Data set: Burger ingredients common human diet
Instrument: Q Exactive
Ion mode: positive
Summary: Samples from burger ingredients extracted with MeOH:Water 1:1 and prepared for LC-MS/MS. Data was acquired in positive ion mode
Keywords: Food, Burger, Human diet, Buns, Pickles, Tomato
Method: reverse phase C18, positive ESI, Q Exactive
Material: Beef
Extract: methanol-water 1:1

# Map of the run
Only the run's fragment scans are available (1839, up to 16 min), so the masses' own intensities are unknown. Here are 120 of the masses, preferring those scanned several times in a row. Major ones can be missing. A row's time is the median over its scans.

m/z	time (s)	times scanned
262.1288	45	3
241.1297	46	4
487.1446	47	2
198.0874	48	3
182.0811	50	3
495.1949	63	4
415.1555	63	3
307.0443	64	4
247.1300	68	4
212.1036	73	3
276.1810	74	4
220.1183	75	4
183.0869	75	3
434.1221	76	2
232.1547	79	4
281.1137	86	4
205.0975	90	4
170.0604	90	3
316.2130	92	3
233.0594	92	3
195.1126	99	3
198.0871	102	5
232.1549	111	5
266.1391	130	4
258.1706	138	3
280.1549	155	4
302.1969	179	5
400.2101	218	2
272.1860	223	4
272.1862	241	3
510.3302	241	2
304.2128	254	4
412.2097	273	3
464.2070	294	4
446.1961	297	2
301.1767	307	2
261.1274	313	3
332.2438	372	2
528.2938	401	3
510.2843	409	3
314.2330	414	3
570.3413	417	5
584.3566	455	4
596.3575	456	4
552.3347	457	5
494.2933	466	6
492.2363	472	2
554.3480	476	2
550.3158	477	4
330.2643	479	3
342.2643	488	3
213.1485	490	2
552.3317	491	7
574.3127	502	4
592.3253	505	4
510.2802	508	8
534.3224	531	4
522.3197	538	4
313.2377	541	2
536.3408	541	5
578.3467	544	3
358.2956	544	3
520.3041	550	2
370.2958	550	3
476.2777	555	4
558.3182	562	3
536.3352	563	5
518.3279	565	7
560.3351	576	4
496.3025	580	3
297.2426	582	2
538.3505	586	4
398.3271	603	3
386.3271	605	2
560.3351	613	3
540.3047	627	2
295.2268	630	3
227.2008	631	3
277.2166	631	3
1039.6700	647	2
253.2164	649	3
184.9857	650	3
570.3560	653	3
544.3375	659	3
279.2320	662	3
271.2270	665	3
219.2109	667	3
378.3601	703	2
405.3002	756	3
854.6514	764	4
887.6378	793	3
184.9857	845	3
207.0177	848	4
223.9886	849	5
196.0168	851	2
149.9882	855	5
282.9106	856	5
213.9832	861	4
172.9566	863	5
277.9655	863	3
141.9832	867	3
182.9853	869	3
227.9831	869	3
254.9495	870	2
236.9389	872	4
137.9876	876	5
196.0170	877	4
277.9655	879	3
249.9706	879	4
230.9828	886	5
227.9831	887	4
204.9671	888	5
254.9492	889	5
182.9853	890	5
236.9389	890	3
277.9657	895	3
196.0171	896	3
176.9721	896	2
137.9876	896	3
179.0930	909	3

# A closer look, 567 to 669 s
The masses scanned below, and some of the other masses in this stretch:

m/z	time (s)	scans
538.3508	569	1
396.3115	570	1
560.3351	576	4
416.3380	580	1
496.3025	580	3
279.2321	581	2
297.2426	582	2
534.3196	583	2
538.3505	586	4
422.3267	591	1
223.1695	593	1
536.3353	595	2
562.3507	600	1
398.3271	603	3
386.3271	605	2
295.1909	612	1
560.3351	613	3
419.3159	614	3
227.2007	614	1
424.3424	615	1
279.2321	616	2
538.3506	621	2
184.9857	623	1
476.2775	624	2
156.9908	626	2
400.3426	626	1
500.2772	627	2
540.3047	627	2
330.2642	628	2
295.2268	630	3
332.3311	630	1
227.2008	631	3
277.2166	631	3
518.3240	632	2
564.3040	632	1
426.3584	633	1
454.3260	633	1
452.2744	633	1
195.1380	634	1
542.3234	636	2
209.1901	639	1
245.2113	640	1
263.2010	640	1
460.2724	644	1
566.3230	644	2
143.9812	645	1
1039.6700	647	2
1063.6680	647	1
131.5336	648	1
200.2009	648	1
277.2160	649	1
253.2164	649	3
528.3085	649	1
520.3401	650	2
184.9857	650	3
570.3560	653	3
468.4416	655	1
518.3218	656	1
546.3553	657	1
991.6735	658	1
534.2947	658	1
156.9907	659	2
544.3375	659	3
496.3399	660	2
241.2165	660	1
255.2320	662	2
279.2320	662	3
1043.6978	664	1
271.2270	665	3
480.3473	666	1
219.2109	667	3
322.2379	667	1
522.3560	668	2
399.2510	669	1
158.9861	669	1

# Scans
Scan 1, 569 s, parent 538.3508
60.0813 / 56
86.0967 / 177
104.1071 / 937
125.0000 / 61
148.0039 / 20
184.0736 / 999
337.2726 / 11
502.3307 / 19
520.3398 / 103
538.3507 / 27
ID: Lipid LPC 18:1;O (C26H52NO8P, [M+H]+); chains and positions are not fixed.
Assigned peaks:
  538.3507 precursor
  520.3398 C26H51NO7P+
  184.0736 C5H15NO4P+
  125.0000 C2H6O4P+
  104.1071 C5H14NO+
  86.0967 C5H12N+
  60.0813 C3H10N+

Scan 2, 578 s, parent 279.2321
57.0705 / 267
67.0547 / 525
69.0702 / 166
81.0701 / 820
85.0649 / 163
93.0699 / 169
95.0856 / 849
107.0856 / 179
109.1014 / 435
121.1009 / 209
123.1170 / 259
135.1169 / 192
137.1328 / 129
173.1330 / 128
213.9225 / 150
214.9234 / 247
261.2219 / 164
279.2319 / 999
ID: Ion formula C18H31O2+; adduct and structure open. Likely class: Fatty Acyls.
Assigned peaks:
  279.2319 precursor
  261.2219 C18H29O+
  137.1328 C10H17+
  135.1169 C10H15+
  123.1170 C9H15+
  121.1009 C9H13+
  109.1014 C8H13+
  107.0856 C8H11+
  95.0856 C7H11+
  93.0699 C7H9+
  85.0649 C5H9O+
  81.0701 C6H9+
  69.0702 C5H9+
  67.0547 C5H7+
  57.0705 C4H9+

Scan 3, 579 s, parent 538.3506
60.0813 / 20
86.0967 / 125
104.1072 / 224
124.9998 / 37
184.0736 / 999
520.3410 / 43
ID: Lipid LPC 18:1;O (C26H52NO8P, [M+H]+); chains and positions are not fixed.
Assigned peaks:
  520.3410 C26H51NO7P+
  184.0736 C5H15NO4P+
  104.1072 C5H14NO+
  86.0967 C5H12N+

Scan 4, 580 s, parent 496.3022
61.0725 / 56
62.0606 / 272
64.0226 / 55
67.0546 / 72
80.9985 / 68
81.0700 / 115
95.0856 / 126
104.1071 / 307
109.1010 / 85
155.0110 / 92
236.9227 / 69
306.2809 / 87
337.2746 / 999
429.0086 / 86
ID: Likely formula C23H46NO8P ([M+H]+, ion C23H47NO8P+). Likely class: Glycerophospholipids.
Assigned peaks:
  337.2746 C21H37O3+
  155.0110 C3H8O5P+
  109.1010 C8H13+
  104.1071 C5H14NO+
  95.0856 C7H11+
  81.0700 C6H9+
  67.0546 C5H7+
  62.0606 C2H8NO+
Possible structures for C23H46NO8P [M+H]+ (probability):
  CCCCCCCCC=CCCCCCCCC(=O)C(OP(=O)(O)OCCN)C(CO)OO, p=5%
  none of these, p=95%

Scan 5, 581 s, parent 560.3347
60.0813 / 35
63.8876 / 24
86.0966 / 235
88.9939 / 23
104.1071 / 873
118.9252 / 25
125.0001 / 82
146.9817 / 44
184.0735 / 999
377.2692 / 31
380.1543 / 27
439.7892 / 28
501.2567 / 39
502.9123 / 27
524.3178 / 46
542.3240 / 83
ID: Best ion formula, uncertain: C26H52NNaO8P+. Likely class: Glycerophospholipids. Another ion of the same compound would help confirm this.
Assigned peaks:
  542.3240 C26H50NNaO7P+
  146.9817 C2H5NaO4P+
  104.1071 C5H14NO+
  86.0966 C5H12N+

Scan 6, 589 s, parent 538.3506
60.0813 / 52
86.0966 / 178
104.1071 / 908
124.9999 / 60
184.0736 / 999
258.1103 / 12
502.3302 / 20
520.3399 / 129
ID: Lipid LPC 18:1;O (C26H52NO8P, [M+H]+); chains and positions are not fixed.
Assigned peaks:
  520.3399 C26H51NO7P+
  184.0736 C5H15NO4P+
  124.9999 C2H6O4P+
  104.1071 C5H14NO+
  86.0966 C5H12N+
  60.0813 C3H10N+

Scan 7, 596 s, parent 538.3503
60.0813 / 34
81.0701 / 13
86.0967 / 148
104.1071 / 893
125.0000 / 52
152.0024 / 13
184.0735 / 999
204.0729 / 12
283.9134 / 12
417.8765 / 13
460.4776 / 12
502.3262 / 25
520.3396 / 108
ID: Lipid LPC 18:1;O (C26H52NO8P, [M+H]+); chains and positions are not fixed.
Assigned peaks:
  520.3396 C26H51NO7P+
  184.0735 C5H15NO4P+
  125.0000 C2H6O4P+
  104.1071 C5H14NO+
  86.0967 C5H12N+

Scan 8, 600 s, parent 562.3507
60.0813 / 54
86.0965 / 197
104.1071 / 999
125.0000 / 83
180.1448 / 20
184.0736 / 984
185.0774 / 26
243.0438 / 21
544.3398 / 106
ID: Likely the lipid PC 20:2 (C28H52NO8P, [M+H]+).
Assigned peaks:
  544.3398 C28H51NO7P+
  184.0736 C5H15NO4P+
  125.0000 C2H6O4P+
  104.1071 C5H14NO+
  86.0965 C5H12N+
  60.0813 C3H10N+

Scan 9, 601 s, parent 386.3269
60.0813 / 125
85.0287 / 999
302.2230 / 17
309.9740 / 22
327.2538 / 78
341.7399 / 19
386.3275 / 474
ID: Lipid: CAR 15:0 (C22H43NO4, [M+H]+).
Assigned peaks:
  386.3275 precursor
  327.2538 C19H35O4+
  85.0287 C4H5O2+
  60.0813 C3H10N+

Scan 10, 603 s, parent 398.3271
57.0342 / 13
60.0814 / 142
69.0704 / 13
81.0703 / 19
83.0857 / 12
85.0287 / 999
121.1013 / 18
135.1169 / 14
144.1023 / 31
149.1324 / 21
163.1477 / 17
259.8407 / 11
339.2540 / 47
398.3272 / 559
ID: Ion formula C23H44NO4+; adduct and structure open. Likely class: Fatty Acyls.
Assigned peaks:
  398.3272 precursor
  339.2540 C20H35O4+
  85.0287 C4H5O2+
  60.0814 C3H10N+

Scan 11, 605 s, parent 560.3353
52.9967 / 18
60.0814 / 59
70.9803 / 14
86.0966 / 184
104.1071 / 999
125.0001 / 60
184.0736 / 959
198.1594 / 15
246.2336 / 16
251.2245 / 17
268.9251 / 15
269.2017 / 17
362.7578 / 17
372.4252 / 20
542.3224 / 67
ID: Likely formula C28H50NO8P ([M+H]+, ion C28H51NO8P+). Likely class: Glycerophospholipids.
Assigned peaks:
  184.0736 C5H15NO4P+
  125.0001 C2H6O4P+
  104.1071 C5H14NO+
  86.0966 C5H12N+
  60.0814 C3H10N+

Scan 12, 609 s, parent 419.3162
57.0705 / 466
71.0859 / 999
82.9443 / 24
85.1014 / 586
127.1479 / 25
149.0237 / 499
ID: Formula only (level 4): C26H42O4, [M+H]+.
Assigned peaks:
  149.0237 C8H5O3+
  85.1014 C6H13+
  71.0859 C5H11+
  57.0705 C4H9+

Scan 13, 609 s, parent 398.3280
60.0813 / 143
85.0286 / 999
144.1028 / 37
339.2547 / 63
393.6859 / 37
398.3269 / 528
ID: [M+H]+ of CAR 16:1, C23H43NO4 (rule-based lipid annotation).
Assigned peaks:
  398.3269 precursor
  339.2547 C20H35O4+
  85.0286 C4H5O2+
  60.0813 C3H10N+

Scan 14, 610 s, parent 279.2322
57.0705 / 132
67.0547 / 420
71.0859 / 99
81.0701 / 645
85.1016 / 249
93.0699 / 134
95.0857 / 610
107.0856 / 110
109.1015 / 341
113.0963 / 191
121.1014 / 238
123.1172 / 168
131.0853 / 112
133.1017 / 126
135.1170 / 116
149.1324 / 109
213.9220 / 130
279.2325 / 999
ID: Ion formula C18H31O2+; adduct and structure open. Likely class: Fatty Acyls.
Assigned peaks:
  279.2325 precursor
  149.1324 C11H17+
  135.1170 C10H15+
  133.1017 C10H13+
  131.0853 C10H11+
  123.1172 C9H15+
  121.1014 C9H13+
  113.0963 C7H13O+
  109.1015 C8H13+
  107.0856 C8H11+
  95.0857 C7H11+
  93.0699 C7H9+
  85.1016 C6H13+
  81.0701 C6H9+
  71.0859 C5H11+
  67.0547 C5H7+
  57.0705 C4H9+

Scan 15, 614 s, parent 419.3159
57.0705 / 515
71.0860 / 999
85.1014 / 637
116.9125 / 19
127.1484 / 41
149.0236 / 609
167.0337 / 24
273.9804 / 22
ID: Formula C26H42O4 ([M+H]+), rings plus double bonds: 6. No structure assigned.
Assigned peaks:
  149.0236 C8H5O3+
  127.1484 C9H19+
  85.1014 C6H13+
  71.0860 C5H11+
  57.0705 C4H9+

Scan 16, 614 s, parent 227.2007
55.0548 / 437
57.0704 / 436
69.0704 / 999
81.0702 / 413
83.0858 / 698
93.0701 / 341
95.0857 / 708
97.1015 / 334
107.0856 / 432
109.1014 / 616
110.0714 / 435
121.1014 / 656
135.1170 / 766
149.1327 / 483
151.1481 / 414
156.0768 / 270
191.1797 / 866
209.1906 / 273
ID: Ion formula C14H27O2+; adduct and structure open.
Assigned peaks:
  209.1906 C14H25O+
  191.1797 C14H23+
  151.1481 C11H19+
  149.1327 C11H17+
  121.1014 C9H13+
  109.1014 C8H13+
  107.0856 C8H11+
  97.1015 C7H13+
  95.0857 C7H11+
  93.0701 C7H9+
  83.0858 C6H11+
  81.0702 C6H9+
  69.0704 C5H9+
  57.0704 C4H9+
  55.0548 C4H7+

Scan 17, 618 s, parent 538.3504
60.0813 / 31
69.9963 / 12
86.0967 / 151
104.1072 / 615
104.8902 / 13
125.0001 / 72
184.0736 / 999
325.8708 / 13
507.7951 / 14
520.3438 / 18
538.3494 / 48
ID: Lipid LPC 18:1;O (C26H52NO8P, [M+H]+); chains and positions are not fixed.
Assigned peaks:
  538.3494 precursor
  184.0736 C5H15NO4P+
  125.0001 C2H6O4P+
  104.1072 C5H14NO+
  86.0967 C5H12N+

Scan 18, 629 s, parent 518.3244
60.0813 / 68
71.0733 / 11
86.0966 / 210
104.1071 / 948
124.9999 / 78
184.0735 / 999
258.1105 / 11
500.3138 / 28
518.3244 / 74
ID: Level 3: LPC 18:3 | C26H48NO7P | [M+H]+. Double-bond position and branching are not determined.
Assigned peaks:
  518.3244 precursor
  184.0735 C5H15NO4P+
  124.9999 C2H6O4P+
  104.1071 C5H14NO+
  86.0966 C5H12N+
  60.0813 C3H10N+

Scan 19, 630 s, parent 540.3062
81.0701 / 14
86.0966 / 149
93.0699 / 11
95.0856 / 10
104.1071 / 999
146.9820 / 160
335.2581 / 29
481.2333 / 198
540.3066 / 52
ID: Appears at about the same time as scan 18, and the two masses fit one molecule, C26H48NO7P, as [M+H]+ there and [M+Na]+ here. That would make the ion C26H48NNaO7P+.
Assigned peaks:
  540.3066 precursor
  481.2333 C23H39NaO7P+
  146.9820 C2H5NaO4P+
  104.1071 C5H14NO+
  86.0966 C5H12N+

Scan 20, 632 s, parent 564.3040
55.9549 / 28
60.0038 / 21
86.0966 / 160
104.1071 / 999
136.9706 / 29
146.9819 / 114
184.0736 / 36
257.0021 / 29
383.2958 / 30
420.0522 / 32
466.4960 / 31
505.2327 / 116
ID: A weak lead: LPC 20:5, C28H48NO7P, [M+Na]+.
Assigned peaks:
  505.2327 C25H39NaO7P+
  146.9819 C2H5NaO4P+
  104.1071 C5H14NO+
  86.0966 C5H12N+

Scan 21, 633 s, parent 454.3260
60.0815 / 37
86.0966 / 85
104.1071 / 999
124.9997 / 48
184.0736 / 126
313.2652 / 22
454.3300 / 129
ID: By mass alone: 104.1071 C5H14NO+, 86.0966 C5H12N+. No formula scored well. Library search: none.

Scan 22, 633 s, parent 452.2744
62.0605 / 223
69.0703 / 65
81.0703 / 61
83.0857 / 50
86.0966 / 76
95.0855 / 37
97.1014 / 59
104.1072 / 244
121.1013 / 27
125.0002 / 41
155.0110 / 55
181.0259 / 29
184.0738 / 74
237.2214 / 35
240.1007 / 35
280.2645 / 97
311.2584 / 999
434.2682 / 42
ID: By mass alone: 104.1072 C5H14NO+, 97.1014 C7H13+, 86.0966 C5H12N+, 83.0857 C6H11+, 81.0703 C6H9+, 69.0703 C5H9+, 62.0605 C2H8NO+. No formula scored well. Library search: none.

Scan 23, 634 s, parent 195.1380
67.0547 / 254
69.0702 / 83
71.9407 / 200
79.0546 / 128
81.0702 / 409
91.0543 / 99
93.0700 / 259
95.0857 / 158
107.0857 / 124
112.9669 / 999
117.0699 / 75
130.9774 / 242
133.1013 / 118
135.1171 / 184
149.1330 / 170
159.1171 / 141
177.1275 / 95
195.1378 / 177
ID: Ion formula C12H19O2+; adduct and structure open.
Assigned peaks:
  195.1378 precursor
  177.1275 C12H17O+
  159.1171 C12H15+
  149.1330 C11H17+
  135.1171 C10H15+
  133.1013 C10H13+
  117.0699 C9H9+
  107.0857 C8H11+
  95.0857 C7H11+
  93.0700 C7H9+
  91.0543 C7H7+
  81.0702 C6H9+
  79.0546 C6H7+
  69.0702 C5H9+
  67.0547 C5H7+

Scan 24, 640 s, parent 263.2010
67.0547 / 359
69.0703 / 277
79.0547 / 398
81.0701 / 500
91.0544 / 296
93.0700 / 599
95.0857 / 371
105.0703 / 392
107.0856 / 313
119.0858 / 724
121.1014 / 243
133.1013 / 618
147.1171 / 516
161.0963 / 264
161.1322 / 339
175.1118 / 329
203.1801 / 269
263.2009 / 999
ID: A weak lead: FA 17:3;O, C17H28O3, [M+H-H2O]+.
Assigned peaks:
  263.2009 precursor
  203.1801 C15H23+
  175.1118 C12H15O+
  161.1322 C12H17+
  161.0963 C11H13O+
  147.1171 C11H15+
  133.1013 C10H13+
  121.1014 C9H13+
  119.0858 C9H11+
  107.0856 C8H11+
  105.0703 C8H9+
  95.0857 C7H11+
  93.0700 C7H9+
  91.0544 C7H7+
  81.0701 C6H9+
  79.0547 C6H7+
  69.0703 C5H9+
  67.0547 C5H7+

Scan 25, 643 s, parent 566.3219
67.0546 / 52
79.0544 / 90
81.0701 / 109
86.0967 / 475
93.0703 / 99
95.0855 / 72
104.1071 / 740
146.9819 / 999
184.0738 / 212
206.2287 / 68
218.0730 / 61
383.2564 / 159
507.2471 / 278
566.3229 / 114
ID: Likely the lipid LPC 20:4 (C28H50NO7P, [M+Na]+).
Assigned peaks:
  566.3229 precursor
  507.2471 C25H41NaO7P+
  146.9819 C2H5NaO4P+
  104.1071 C5H14NO+
  95.0855 C7H11+
  93.0703 C7H9+
  86.0967 C5H12N+
  81.0701 C6H9+
  79.0544 C6H7+
  67.0546 C5H7+

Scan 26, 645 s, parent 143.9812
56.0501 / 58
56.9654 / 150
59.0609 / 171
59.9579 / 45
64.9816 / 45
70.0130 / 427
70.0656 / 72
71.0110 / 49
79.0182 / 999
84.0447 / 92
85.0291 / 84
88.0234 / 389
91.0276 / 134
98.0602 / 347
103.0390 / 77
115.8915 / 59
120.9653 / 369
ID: No formula scored well. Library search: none.

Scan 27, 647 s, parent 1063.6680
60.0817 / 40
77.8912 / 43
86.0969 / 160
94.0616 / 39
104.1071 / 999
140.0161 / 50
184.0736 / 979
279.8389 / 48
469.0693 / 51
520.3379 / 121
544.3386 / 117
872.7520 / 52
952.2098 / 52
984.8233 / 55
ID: By mass alone: 104.1071 C5H14NO+, 86.0969 C5H12N+. No formula scored well. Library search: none.

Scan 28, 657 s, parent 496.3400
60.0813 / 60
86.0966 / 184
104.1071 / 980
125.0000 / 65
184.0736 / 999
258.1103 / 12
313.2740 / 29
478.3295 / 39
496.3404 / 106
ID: [M+H]+ of LPC 16:0, C24H50NO7P (rule-based lipid annotation). The spectrum gives chain length, not branching or attachment site.
Assigned peaks:
  496.3404 precursor
  184.0736 C5H15NO4P+
  125.0000 C2H6O4P+
  104.1071 C5H14NO+
  86.0966 C5H12N+
  60.0813 C3H10N+

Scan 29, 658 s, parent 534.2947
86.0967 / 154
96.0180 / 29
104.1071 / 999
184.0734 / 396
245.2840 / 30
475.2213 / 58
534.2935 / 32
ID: Comes out with scan 28, and the two masses fit one molecule, C24H50NO7P, as [M+H]+ there and [M+K]+ here. A weak lead: LPC 16:0, C24H50NO7P, [M+K]+.
Assigned peaks:
  534.2935 precursor
  475.2213 C21H41KO7P+
  104.1071 C5H14NO+
  86.0967 C5H12N+

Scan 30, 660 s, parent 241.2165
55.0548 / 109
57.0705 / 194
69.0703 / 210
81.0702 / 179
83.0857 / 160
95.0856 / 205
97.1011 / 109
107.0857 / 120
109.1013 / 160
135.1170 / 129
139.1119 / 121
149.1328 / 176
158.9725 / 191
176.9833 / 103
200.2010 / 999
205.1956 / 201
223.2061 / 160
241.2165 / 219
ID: Ion formula C15H29O2+; adduct and structure open.
Assigned peaks:
  241.2165 precursor
  223.2061 C15H27O+
  205.1956 C15H25+
  139.1119 C9H15O+
  109.1013 C8H13+
  107.0857 C8H11+
  97.1011 C7H13+
  95.0856 C7H11+
  83.0857 C6H11+
  81.0702 C6H9+
  69.0703 C5H9+
  57.0705 C4H9+
  55.0548 C4H7+

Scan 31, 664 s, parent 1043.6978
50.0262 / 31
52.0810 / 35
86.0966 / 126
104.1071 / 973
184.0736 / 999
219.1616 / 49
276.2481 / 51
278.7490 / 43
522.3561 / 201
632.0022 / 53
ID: By mass alone: 104.1071 C5H14NO+, 86.0966 C5H12N+. No formula scored well. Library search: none.

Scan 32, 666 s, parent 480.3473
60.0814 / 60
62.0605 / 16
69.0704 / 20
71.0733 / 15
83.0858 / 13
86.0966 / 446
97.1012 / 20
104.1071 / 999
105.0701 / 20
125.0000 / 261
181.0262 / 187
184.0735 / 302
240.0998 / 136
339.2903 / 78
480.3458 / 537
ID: Best ion formula, uncertain: C24H51NO6P+. This scan alone may not settle the call.
Assigned peaks:
  480.3458 precursor
  339.2903 C21H39O3+
  240.0998 C8H19NO5P+
  184.0735 C5H15NO4P+
  181.0262 C5H10O5P+
  125.0000 C2H6O4P+
  104.1071 C5H14NO+
  86.0966 C5H12N+
  60.0814 C3H10N+

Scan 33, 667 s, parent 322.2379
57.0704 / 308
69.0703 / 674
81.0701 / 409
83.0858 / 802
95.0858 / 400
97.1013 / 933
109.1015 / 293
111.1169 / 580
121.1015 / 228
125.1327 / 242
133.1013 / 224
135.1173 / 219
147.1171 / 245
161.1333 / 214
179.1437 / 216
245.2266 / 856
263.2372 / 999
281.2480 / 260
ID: Best ion formula, uncertain: C19H32NO3+. This scan alone may not settle the call.
Assigned peaks:
  263.2372 C18H31O+
  245.2266 C18H29+
  179.1437 C12H19O+
  161.1333 C12H17+
  147.1171 C11H15+
  135.1173 C10H15+
  133.1013 C10H13+
  125.1327 C9H17+
  121.1015 C9H13+
  111.1169 C8H15+
  109.1015 C8H13+
  97.1013 C7H13+
  95.0858 C7H11+
  83.0858 C6H11+
  81.0701 C6H9+
  69.0703 C5H9+
  57.0704 C4H9+

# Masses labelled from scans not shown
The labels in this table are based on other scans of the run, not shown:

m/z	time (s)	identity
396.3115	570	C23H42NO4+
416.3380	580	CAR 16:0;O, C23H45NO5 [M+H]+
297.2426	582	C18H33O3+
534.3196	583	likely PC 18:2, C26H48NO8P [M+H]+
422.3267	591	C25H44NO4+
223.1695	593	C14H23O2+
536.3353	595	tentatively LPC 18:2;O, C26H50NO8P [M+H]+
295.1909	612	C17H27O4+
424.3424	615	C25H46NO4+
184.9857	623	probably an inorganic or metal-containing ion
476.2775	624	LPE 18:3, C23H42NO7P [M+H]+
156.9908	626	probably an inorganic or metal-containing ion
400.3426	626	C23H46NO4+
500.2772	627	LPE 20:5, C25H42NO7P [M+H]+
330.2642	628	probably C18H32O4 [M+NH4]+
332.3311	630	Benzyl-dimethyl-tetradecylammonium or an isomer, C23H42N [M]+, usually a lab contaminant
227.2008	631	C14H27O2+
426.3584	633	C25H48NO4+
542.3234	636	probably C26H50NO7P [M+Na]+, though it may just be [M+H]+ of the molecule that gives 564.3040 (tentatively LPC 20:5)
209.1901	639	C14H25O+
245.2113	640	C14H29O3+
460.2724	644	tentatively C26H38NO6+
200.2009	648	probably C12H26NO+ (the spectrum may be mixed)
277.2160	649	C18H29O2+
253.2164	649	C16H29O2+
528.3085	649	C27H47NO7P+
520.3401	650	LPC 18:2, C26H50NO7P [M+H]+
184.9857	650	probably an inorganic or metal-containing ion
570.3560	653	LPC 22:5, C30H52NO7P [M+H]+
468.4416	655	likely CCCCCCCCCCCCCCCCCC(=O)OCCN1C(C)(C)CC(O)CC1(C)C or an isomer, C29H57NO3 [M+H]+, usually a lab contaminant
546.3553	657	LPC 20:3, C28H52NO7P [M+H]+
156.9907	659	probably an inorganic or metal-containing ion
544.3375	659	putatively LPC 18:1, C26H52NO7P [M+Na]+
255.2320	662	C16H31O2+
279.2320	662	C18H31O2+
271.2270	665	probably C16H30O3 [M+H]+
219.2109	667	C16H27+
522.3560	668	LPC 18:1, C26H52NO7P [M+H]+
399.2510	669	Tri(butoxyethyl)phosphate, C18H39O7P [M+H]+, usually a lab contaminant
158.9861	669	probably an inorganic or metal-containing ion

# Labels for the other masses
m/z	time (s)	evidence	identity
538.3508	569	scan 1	LPC 18:1;O, C26H52NO8P [M+H]+
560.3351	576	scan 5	tentatively C26H52NNaO8P+
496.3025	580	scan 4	probably C23H46NO8P [M+H]+
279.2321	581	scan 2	C18H31O2+
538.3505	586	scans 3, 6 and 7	LPC 18:1;O, C26H52NO8P [M+H]+
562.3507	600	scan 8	likely PC 20:2, C28H52NO8P [M+H]+
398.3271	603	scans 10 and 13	CAR 16:1, C23H43NO4 [M+H]+
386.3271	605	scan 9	CAR 15:0, C22H43NO4 [M+H]+
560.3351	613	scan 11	probably C28H50NO8P [M+H]+
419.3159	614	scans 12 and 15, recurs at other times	probably C26H42O4 [M+H]+ (perhaps background, or a peak's tail)
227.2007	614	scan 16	C14H27O2+
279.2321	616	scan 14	C18H31O2+
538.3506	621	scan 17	LPC 18:1;O, C26H52NO8P [M+H]+
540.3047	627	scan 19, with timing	probably [M+Na]+ of the molecule that gives 518.3240 (LPC 18:3)
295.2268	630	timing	probably [M+H-H2O]+ of the molecule that gives 330.2642 (C18H32O4)
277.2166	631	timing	probably [M+H-2H2O]+ of the molecule that gives 330.2642 (C18H32O4)
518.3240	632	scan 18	LPC 18:3, C26H48NO7P [M+H]+
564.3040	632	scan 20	tentatively LPC 20:5, C28H48NO7P [M+Na]+
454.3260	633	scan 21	unknown
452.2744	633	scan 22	unknown
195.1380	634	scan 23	C12H19O2+
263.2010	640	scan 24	tentatively FA 17:3;O, C17H28O3 [M+H-H2O]+
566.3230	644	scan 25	likely LPC 20:4, C28H50NO7P [M+Na]+
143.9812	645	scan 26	unknown
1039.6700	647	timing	probably [2M+H]+ of the molecule that gives 520.3401 (LPC 18:2)
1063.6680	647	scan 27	unknown
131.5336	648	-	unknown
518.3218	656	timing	probably [M+Na]+ of the molecule that gives 496.3399 (LPC 16:0)
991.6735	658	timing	probably [2M+H]+ of the molecule that gives 496.3399 (LPC 16:0)
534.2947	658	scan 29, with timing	probably [M+K]+ of the molecule that gives 496.3399 (LPC 16:0)
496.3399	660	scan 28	LPC 16:0, C24H50NO7P [M+H]+
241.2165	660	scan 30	C15H29O2+
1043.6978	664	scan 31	unknown
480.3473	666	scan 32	tentatively C24H51NO6P+
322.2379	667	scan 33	tentatively C19H32NO3+

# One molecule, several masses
- At 628 s, 3 masses probably come from one molecule, C18H32O4: 330.2642 [M+NH4]+, 295.2268 [M+H-H2O]+ and 277.2166 [M+H-2H2O]+.
- At 632 s, 2 masses probably come from one molecule, LPC 18:3 (C26H48NO7P): 518.3240 [M+H]+ and 540.3047 [M+Na]+.
- At 650 s, 2 masses probably come from one molecule, LPC 18:2 (C26H50NO7P): 520.3401 [M+H]+ and 1039.6700 [2M+H]+.
- At 660 s, 4 masses probably come from one molecule, LPC 16:0 (C24H50NO7P): 496.3399 [M+H]+, 518.3218 [M+Na]+, 534.2947 [M+K]+ and 991.6735 [2M+H]+.